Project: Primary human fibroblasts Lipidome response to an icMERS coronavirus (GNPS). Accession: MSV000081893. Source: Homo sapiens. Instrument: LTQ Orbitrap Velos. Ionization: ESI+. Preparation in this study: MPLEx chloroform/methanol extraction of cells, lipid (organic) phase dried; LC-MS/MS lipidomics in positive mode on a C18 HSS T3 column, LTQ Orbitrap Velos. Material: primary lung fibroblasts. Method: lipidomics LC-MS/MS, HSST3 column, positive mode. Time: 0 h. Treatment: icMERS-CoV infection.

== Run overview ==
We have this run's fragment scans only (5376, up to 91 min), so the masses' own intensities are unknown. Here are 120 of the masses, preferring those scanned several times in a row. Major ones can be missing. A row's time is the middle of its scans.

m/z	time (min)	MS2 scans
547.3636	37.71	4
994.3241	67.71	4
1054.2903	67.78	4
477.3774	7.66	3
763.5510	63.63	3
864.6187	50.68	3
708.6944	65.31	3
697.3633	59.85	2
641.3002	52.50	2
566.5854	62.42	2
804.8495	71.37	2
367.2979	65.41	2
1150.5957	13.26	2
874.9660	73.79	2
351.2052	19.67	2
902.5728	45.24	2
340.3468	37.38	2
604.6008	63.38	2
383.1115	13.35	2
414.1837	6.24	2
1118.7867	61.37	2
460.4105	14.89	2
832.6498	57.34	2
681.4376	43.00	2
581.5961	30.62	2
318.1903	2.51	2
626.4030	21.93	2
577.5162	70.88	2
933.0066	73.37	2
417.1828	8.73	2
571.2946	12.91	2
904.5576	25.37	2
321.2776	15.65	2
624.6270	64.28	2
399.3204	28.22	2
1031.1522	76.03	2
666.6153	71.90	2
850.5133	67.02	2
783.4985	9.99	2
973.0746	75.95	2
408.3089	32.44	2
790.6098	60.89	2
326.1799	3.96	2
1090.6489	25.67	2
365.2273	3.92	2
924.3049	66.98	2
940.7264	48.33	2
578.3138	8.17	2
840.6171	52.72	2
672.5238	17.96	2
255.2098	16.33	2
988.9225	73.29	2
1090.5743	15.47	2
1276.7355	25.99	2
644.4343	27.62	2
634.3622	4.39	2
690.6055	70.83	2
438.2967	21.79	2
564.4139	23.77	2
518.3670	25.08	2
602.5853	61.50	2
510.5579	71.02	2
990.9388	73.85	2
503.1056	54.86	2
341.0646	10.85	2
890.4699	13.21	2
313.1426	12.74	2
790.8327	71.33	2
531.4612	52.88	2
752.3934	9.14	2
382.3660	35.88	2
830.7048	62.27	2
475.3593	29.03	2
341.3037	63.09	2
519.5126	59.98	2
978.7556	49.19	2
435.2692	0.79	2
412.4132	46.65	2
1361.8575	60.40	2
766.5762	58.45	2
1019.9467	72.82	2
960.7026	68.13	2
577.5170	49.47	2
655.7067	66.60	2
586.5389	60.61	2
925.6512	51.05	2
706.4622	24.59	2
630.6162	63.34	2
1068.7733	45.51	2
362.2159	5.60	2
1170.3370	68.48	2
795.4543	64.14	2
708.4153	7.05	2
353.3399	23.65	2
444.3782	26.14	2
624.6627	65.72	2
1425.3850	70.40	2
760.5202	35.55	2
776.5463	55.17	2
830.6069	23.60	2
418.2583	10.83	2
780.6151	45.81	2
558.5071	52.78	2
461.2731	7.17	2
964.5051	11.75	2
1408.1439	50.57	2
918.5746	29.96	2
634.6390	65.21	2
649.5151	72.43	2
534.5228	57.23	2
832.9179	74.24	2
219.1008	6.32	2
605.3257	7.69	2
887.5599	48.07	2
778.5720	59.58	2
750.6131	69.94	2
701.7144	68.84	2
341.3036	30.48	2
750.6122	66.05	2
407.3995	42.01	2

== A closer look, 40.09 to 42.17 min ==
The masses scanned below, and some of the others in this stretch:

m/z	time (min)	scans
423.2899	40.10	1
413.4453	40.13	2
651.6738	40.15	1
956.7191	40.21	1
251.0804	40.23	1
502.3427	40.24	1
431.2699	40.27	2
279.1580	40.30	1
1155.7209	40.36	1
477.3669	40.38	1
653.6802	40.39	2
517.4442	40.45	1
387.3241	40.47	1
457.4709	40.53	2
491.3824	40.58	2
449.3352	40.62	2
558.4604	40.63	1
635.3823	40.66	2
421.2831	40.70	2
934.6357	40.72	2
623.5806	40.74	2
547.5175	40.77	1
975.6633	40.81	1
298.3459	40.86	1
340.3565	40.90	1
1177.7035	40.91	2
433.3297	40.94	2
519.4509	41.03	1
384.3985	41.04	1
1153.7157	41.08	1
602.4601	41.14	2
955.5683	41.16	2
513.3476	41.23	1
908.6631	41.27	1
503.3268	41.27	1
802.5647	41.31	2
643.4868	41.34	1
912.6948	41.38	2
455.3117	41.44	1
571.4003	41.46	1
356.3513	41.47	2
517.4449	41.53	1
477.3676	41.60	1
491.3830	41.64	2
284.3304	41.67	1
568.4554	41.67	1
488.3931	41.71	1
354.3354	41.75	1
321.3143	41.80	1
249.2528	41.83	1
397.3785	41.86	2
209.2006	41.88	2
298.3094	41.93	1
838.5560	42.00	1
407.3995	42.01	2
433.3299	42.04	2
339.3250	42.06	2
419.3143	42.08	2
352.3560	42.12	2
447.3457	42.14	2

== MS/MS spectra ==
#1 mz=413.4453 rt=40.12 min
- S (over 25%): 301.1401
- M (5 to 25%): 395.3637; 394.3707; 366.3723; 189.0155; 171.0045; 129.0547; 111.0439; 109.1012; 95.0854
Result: Fragments with one fitting formula: 129.0547 C6H9O3+, 111.0439 C6H7O2+, 109.1012 C8H13+, 95.0854 C7H11+.

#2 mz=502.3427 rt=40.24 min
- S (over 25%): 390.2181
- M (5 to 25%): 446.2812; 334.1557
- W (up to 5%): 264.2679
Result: Precursor loses C4H8 to 446.2812. Candidate ion formulas, none certain: C30H49NO3P+ 0.26.

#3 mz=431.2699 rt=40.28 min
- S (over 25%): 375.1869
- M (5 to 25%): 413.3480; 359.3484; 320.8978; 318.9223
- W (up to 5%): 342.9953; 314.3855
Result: Best ion formula, uncertain: C28H35N2O2+. This scan alone may not settle the call. Some main peaks are unassigned, so the spectrum may be mixed.

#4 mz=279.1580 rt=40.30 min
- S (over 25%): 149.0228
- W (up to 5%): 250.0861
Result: Formula C16H22O4, ion [M+H]+. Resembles Dibutyl phthalate (CCCCOC(=O)c1ccccc1C(=O)OCCCC) but not peak for peak; possibly an isomer. Compound class: Benzenoids / Benzene and substituted derivatives.
Fragment ions: 149.0228 C8H5O3+

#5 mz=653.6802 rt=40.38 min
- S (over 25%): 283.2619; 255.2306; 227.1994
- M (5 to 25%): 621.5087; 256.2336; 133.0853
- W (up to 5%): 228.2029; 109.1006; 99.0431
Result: Candidate ion formulas, none certain: C43H89O3+ 0.60. The first would be C43H88O3 as [M+H]+. Under C43H89O3+: assigned ions: 283.2619 C18H35O2+, 255.2306 C16H31O2+, 227.1994 C14H27O2+, 109.1006 C8H13+.

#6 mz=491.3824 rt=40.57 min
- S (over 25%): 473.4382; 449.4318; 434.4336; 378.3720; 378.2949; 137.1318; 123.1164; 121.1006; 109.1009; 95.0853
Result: Fragments with one fitting formula: 137.1318 C10H17+, 123.1164 C9H15+, 121.1006 C9H13+, 109.1009 C8H13+, 95.0853 C7H11+. Candidate ion formulas, none certain: C29H51N2O4+ 0.32.

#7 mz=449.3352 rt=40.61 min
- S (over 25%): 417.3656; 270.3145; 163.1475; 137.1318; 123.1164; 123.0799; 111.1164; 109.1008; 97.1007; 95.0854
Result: Candidate ion formulas, none certain: C26H45N2O4+ 0.77. The first would be C26H44N2O4 as [M+H]+. Under C26H45N2O4+: assigned ions: 270.3145 C18H40N+, 163.1475 C12H19+, 137.1318 C10H17+, 123.1164 C9H15+, 123.0799 C8H11O+, 111.1164 C8H15+, 109.1008 C8H13+, 97.1007 C7H13+, 95.0854 C7H11+.

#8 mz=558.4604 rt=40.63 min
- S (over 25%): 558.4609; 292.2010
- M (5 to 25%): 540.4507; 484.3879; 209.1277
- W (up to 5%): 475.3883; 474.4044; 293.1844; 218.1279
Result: Likely formula C34H59N3O3 ([M+H]+, ion C34H60N3O3+). Confidence 0.95.
Fragment ions: 558.4609 C34H60N3O3+ (precursor); 540.4507 C34H58N3O2+ (H2O lost); 484.3879 C30H50N3O2+ (C4H10O lost); 475.3883 C29H51N2O3+ (C5H9N lost); 474.4044 C29H52N3O2+ (C5H8O lost); 292.2010 C16H26N3O2+; 209.1277 C11H17N2O2+

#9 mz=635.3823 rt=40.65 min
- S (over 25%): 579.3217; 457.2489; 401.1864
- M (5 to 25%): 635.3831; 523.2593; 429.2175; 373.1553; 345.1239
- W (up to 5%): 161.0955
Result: Precursor loses C4H8 to 579.3217. Candidate ion formulas, none certain: C39H56O5P+ 0.25.

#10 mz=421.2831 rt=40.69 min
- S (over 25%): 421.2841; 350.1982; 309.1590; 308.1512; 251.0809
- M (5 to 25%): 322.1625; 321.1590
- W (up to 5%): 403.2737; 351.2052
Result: Likely formula C27H36N2O2 ([M+H]+, ion C27H37N2O2+). Confidence 1.00. Class: Anthracenes.
Fragment ions: 421.2841 C27H37N2O2+ (precursor); 403.2737 C27H35N2O+ (H2O lost); 351.2052 C22H27N2O2+ (C5H10 lost); 350.1982 C22H26N2O2+•; 321.1590 C20H21N2O2+; 309.1590 C19H21N2O2+; 308.1512 C19H20N2O2+•; 251.0809 C15H11N2O2+
Structure candidates for C27H36N2O2 [M+H]+, most likely first: CCCCCCCCNc1ccc(NCCCCC)c2c1C(=O)c1ccccc1C2=O (in silico) (0.14); 1-(2-ethylhexylamino)-4-(pentylamino)anthracene-9,10-dione, CCCCCNc1ccc(NCC(CC)CCCC)c2c1C(=O)c1ccccc1C2=O (0.06); CCCCC(CC)CNc1ccc(NCCC(C)C)c2c1C(=O)c1ccccc1C2=O (0.04); not listed (0.76)

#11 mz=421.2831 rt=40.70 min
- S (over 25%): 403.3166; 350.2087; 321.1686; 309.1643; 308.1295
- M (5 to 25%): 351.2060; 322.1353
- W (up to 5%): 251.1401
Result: Composition C27H37N2O2+; not identified further. This scan alone may not settle the call.

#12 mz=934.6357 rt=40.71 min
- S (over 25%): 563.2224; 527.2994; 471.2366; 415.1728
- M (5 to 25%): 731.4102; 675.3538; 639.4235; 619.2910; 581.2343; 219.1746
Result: [M+NH4]+ of C56H84O10; a weak lead is CC(C)(C)c1cc(CCC(=O)OCC(CO)(COC(=O)CCc2cc(C(C)(C)C)c(O)c(C(C)(C)C)c2)COC(=O)CCc2cc(C(C)(C)C)c(O)c(C(C)(C)C)c2)cc(C(C)(C)C)c1O or something close to it. Confidence 0.51.
Fragment ions: 639.4235 C39H59O7+; 581.2343 C32H37O10+; 527.2994 C31H43O7+; 471.2366 C27H35O7+; 415.1728 C23H27O7+; 219.1746 C15H23O+
Structure candidates for C56H84O10 [M+NH4]+, most likely first: CC(C)(C)c1cc(CCC(=O)OCC(CO)(COC(=O)CCc2cc(C(C)(C)C)c(O)c(C(C)(C)C)c2)COC(=O)CCc2cc(C(C)(C)C)c(O)c(C(C)(C)C)c2)cc(C(C)(C)C)c1O (0.40); not listed (0.60)

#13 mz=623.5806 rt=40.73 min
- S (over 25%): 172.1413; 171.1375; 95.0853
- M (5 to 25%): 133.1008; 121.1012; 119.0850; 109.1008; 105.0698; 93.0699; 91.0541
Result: Fragments with one fitting formula: 171.1375 C10H19O2+, 133.1008 C10H13+, 121.1012 C9H13+, 119.0850 C9H11+, 109.1008 C8H13+, 105.0698 C8H9+, 95.0853 C7H11+, 93.0699 C7H9+, 91.0541 C7H7+.

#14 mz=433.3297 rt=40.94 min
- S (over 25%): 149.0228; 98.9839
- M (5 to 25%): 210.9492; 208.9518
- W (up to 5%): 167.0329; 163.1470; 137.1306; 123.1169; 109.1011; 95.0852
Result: Best ion formula, uncertain: C27H45O4+.

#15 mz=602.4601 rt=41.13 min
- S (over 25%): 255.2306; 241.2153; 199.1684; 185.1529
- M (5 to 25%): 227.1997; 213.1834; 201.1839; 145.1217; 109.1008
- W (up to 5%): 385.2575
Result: Best ion formula, uncertain: C33H64NO8+. Confidence 0.59.
Fragment ions: 385.2575 C21H37O6+; 255.2306 C16H31O2+; 241.2153 C15H29O2+; 227.1997 C14H27O2+; 213.1834 C13H25O2+; 201.1839 C12H25O2+; 199.1684 C12H23O2+; 185.1529 C11H21O2+; 145.1217 C8H17O2+; 109.1008 C8H13+

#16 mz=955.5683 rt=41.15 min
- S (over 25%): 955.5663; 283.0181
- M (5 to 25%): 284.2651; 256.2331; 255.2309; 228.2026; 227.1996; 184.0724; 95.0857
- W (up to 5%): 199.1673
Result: Best ion formula, uncertain: C56H84KO10+. This ion alone may not settle the call.

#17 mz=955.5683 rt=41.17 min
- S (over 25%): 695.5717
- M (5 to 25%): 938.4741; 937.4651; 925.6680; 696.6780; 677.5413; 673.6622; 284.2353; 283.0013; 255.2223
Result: Best ion formula, uncertain: C56H84KO10+. This ion alone may not settle the call.

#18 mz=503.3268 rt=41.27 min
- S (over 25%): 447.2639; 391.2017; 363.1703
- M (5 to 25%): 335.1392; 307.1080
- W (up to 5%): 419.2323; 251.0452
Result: [M+H]+ of C30H47O4P; a weak lead is bis(2,4-ditert-butylphenyl) ethyl phosphate, CCOP(=O)(Oc1ccc(C(C)(C)C)cc1C(C)(C)C)Oc1ccc(C(C)(C)C)cc1C(C)(C)C or something close to it. Confidence 0.51. Class: Organic phosphoric acids and derivatives.
Fragment ions: 447.2639 C26H40O4P+ (C4H8 lost); 391.2017 C22H32O4P+; 363.1703 C20H28O4P+; 335.1392 C18H24O4P+; 307.1080 C16H20O4P+
Structure candidates for C30H47O4P [M+H]+, most likely first: bis(2,4-ditert-butylphenyl) ethyl phosphate, CCOP(=O)(Oc1ccc(C(C)(C)C)cc1C(C)(C)C)Oc1ccc(C(C)(C)C)cc1C(C)(C)C (0.48); not listed (0.52)

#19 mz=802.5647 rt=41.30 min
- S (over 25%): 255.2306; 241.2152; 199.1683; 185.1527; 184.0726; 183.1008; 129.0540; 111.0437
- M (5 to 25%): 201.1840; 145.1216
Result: Fragments with one fitting formula: 129.0540 C6H9O3+, 111.0437 C6H7O2+.

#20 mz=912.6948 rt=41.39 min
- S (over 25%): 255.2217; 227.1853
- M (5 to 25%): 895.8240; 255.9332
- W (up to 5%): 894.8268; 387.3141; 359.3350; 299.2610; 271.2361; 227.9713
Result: Composition C48H98NO14+; not identified further. This scan alone may not settle the call.

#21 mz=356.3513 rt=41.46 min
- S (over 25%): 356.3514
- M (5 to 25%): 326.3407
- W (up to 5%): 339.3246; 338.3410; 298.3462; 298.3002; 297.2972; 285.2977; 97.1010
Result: Likely formula C22H45NO2 ([M+H]+, ion C22H46NO2+). Confidence 0.95.
Fragment ions: 356.3514 C22H46NO2+ (precursor); 339.3246 C22H43O2+ (NH3 lost); 338.3410 C22H44NO+ (H2O lost); 326.3407 C21H44NO+ (CH2O lost); 298.3462 C20H44N+ (C2H2O2 lost); 97.1010 C7H13+

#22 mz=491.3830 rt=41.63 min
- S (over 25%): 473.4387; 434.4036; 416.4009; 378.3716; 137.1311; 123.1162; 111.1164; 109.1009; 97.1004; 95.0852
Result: Fragments with one fitting formula: 123.1162 C9H15+, 111.1164 C8H15+, 109.1009 C8H13+, 97.1004 C7H13+, 95.0852 C7H11+.

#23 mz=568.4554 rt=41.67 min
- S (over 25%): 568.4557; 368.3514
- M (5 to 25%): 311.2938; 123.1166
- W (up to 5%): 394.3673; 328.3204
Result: Best ion formula, uncertain: C33H62NO6+. Confidence 0.85.
Fragment ions: 568.4557 C33H62NO6+ (precursor); 394.3673 C25H48NO2+; 368.3514 C23H46NO2+; 311.2938 C20H39O2+; 123.1166 C9H15+

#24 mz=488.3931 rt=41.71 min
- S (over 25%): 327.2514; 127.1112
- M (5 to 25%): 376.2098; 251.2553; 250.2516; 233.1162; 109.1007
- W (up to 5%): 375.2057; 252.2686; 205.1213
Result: Best ion formula, uncertain: C27H54NO6+.
Fragment ions: 327.2514 C19H35O4+; 250.2516 C17H32N+; 233.1162 C14H17O3+; 127.1112 C8H15O+; 109.1007 C8H13+

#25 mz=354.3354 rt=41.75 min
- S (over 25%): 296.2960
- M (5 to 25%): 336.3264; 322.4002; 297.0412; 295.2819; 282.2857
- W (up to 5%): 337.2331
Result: Best ion formula, uncertain: C22H44NO2+.

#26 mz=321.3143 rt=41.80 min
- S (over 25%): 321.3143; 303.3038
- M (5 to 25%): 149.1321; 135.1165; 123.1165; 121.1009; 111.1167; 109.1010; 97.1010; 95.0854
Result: Composition C22H41O+; not identified further. Confidence 1.00. Class: Fatty Acyls.
Fragment ions: 321.3143 C22H41O+ (precursor); 303.3038 C22H39+ (H2O lost); 149.1321 C11H17+; 135.1165 C10H15+; 123.1165 C9H15+; 121.1009 C9H13+; 111.1167 C8H15+; 109.1010 C8H13+; 97.1010 C7H13+; 95.0854 C7H11+

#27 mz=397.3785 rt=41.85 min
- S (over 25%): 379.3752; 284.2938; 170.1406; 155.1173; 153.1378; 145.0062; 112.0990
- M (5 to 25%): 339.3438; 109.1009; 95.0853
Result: Fragments with one fitting formula: 155.1173 C8H15N2O+, 153.1378 C9H17N2+, 109.1009 C8H13+, 95.0853 C7H11+.

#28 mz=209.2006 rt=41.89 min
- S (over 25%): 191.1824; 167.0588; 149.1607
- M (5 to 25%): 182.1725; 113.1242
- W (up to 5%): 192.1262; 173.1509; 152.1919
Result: Composition C13H25N2+; not identified further. This scan alone may not settle the call. Some main peaks are unassigned, so the spectrum may be mixed.

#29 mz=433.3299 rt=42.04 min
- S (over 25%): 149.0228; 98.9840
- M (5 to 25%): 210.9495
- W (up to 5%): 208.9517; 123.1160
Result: Best ion formula, uncertain: C27H45O4+. Confidence 0.58.
Fragment ions: 149.0228 C8H5O3+
Structure candidates for C27H44O4 [M+H]+, most likely first: 2-O-decyl 1-O-nonyl benzene-1,2-dicarboxylate, CCCCCCCCCCOC(=O)c1ccccc1C(=O)OCCCCCCCCC (0.16); not listed (0.84)

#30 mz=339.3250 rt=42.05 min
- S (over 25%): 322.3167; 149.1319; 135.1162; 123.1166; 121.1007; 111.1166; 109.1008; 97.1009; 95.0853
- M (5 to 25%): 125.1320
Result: Composition C22H43O2+; not identified further. Confidence 0.98.
Fragment ions: 149.1319 C11H17+; 135.1162 C10H15+; 125.1320 C9H17+; 123.1166 C9H15+; 121.1007 C9H13+; 111.1166 C8H15+; 109.1008 C8H13+; 97.1009 C7H13+; 95.0853 C7H11+

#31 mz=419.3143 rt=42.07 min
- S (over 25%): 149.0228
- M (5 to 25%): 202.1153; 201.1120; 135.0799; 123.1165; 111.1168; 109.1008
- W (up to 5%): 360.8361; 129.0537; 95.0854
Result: Likely formula C26H42O4 ([M+H]+, ion C26H43O4+). Confidence 0.91. Class: Benzene and substituted derivatives.
Fragment ions: 201.1120 C10H17O4+; 149.0228 C8H5O3+; 135.0799 C9H11O+; 129.0537 C6H9O3+; 123.1165 C9H15+; 111.1168 C8H15+; 109.1008 C8H13+; 95.0854 C7H11+

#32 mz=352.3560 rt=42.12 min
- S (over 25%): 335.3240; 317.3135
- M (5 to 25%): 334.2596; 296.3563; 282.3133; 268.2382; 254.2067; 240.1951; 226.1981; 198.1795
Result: Composition C23H46NO+; not identified further. This scan alone may not settle the call. Some main peaks are unassigned, so the spectrum may be mixed.

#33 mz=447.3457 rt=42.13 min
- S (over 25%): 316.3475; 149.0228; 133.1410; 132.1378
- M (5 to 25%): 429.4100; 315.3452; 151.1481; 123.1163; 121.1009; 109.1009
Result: Composition C28H47O4+; not identified further. This scan alone may not settle the call.

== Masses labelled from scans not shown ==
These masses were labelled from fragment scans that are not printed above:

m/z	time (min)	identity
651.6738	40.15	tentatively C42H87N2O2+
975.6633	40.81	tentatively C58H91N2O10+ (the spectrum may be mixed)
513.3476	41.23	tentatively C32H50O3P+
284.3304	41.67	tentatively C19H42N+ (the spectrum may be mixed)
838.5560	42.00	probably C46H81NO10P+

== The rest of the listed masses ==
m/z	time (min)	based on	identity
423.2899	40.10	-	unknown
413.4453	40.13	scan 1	unknown
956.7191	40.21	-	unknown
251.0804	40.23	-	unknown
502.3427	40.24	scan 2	unknown
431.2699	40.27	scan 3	tentatively C28H35N2O2+ (the spectrum may be mixed)
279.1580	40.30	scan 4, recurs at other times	tentatively Dibutyl phthalate or an isomer, C16H22O4 [M+H]+, usually a lab contaminant (perhaps background, or a peak's tail)
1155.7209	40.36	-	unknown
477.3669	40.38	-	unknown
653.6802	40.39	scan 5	unknown
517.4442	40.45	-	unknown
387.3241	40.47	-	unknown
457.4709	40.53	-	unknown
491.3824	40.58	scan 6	unknown
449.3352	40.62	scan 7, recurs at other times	unknown (perhaps background, or a peak's tail)
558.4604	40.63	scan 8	probably C34H59N3O3 [M+H]+
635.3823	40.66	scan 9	unknown
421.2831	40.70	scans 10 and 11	probably C27H36N2O2 [M+H]+
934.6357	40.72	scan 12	tentatively CC(C)(C)c1cc(CCC(=O)OCC(CO)(COC(=O)CCc2cc(C(C)(C)C)c(O)c(C(C)(C)C)c2)COC(=O)CCc2cc(C(C)(C)C)c(O)c(C(C)(C)C)c2)cc(C(C)(C)C)c1O or an isomer, C56H84O10 [M+NH4]+, usually a lab contaminant
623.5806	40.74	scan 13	unknown
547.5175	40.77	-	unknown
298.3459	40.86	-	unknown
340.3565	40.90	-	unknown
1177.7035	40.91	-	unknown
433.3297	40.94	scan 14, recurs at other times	tentatively C27H45O4+ (perhaps background, or a peak's tail)
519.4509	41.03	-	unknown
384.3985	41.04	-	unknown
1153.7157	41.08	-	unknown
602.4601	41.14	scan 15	tentatively C33H64NO8+
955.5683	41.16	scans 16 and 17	tentatively C56H84KO10+
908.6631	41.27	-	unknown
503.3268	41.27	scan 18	tentatively bis(2,4-ditert-butylphenyl) ethyl phosphate or an isomer, C30H47O4P [M+H]+, usually a lab contaminant
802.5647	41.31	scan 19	unknown
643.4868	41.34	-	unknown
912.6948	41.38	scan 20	probably C48H98NO14+
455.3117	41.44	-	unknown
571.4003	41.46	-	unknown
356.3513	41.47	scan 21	probably C22H45NO2 [M+H]+
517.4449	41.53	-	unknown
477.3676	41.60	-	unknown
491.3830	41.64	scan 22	unknown
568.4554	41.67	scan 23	tentatively C33H62NO6+
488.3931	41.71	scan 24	tentatively C27H54NO6+
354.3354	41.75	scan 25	tentatively C22H44NO2+
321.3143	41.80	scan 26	C22H41O+
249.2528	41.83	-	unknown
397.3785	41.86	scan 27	unknown
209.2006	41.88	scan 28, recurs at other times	probably C13H25N2+ (the spectrum may be mixed) (perhaps background, or a peak's tail)
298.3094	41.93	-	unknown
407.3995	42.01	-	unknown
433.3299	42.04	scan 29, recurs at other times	tentatively C27H45O4+ (perhaps background, or a peak's tail)
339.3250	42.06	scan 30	C22H43O2+
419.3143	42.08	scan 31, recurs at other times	probably C26H42O4 [M+H]+ (perhaps background, or a peak's tail)
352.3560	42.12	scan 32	probably C23H46NO+ (the spectrum may be mixed)
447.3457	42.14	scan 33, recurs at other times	probably C28H47O4+ (perhaps background, or a peak's tail)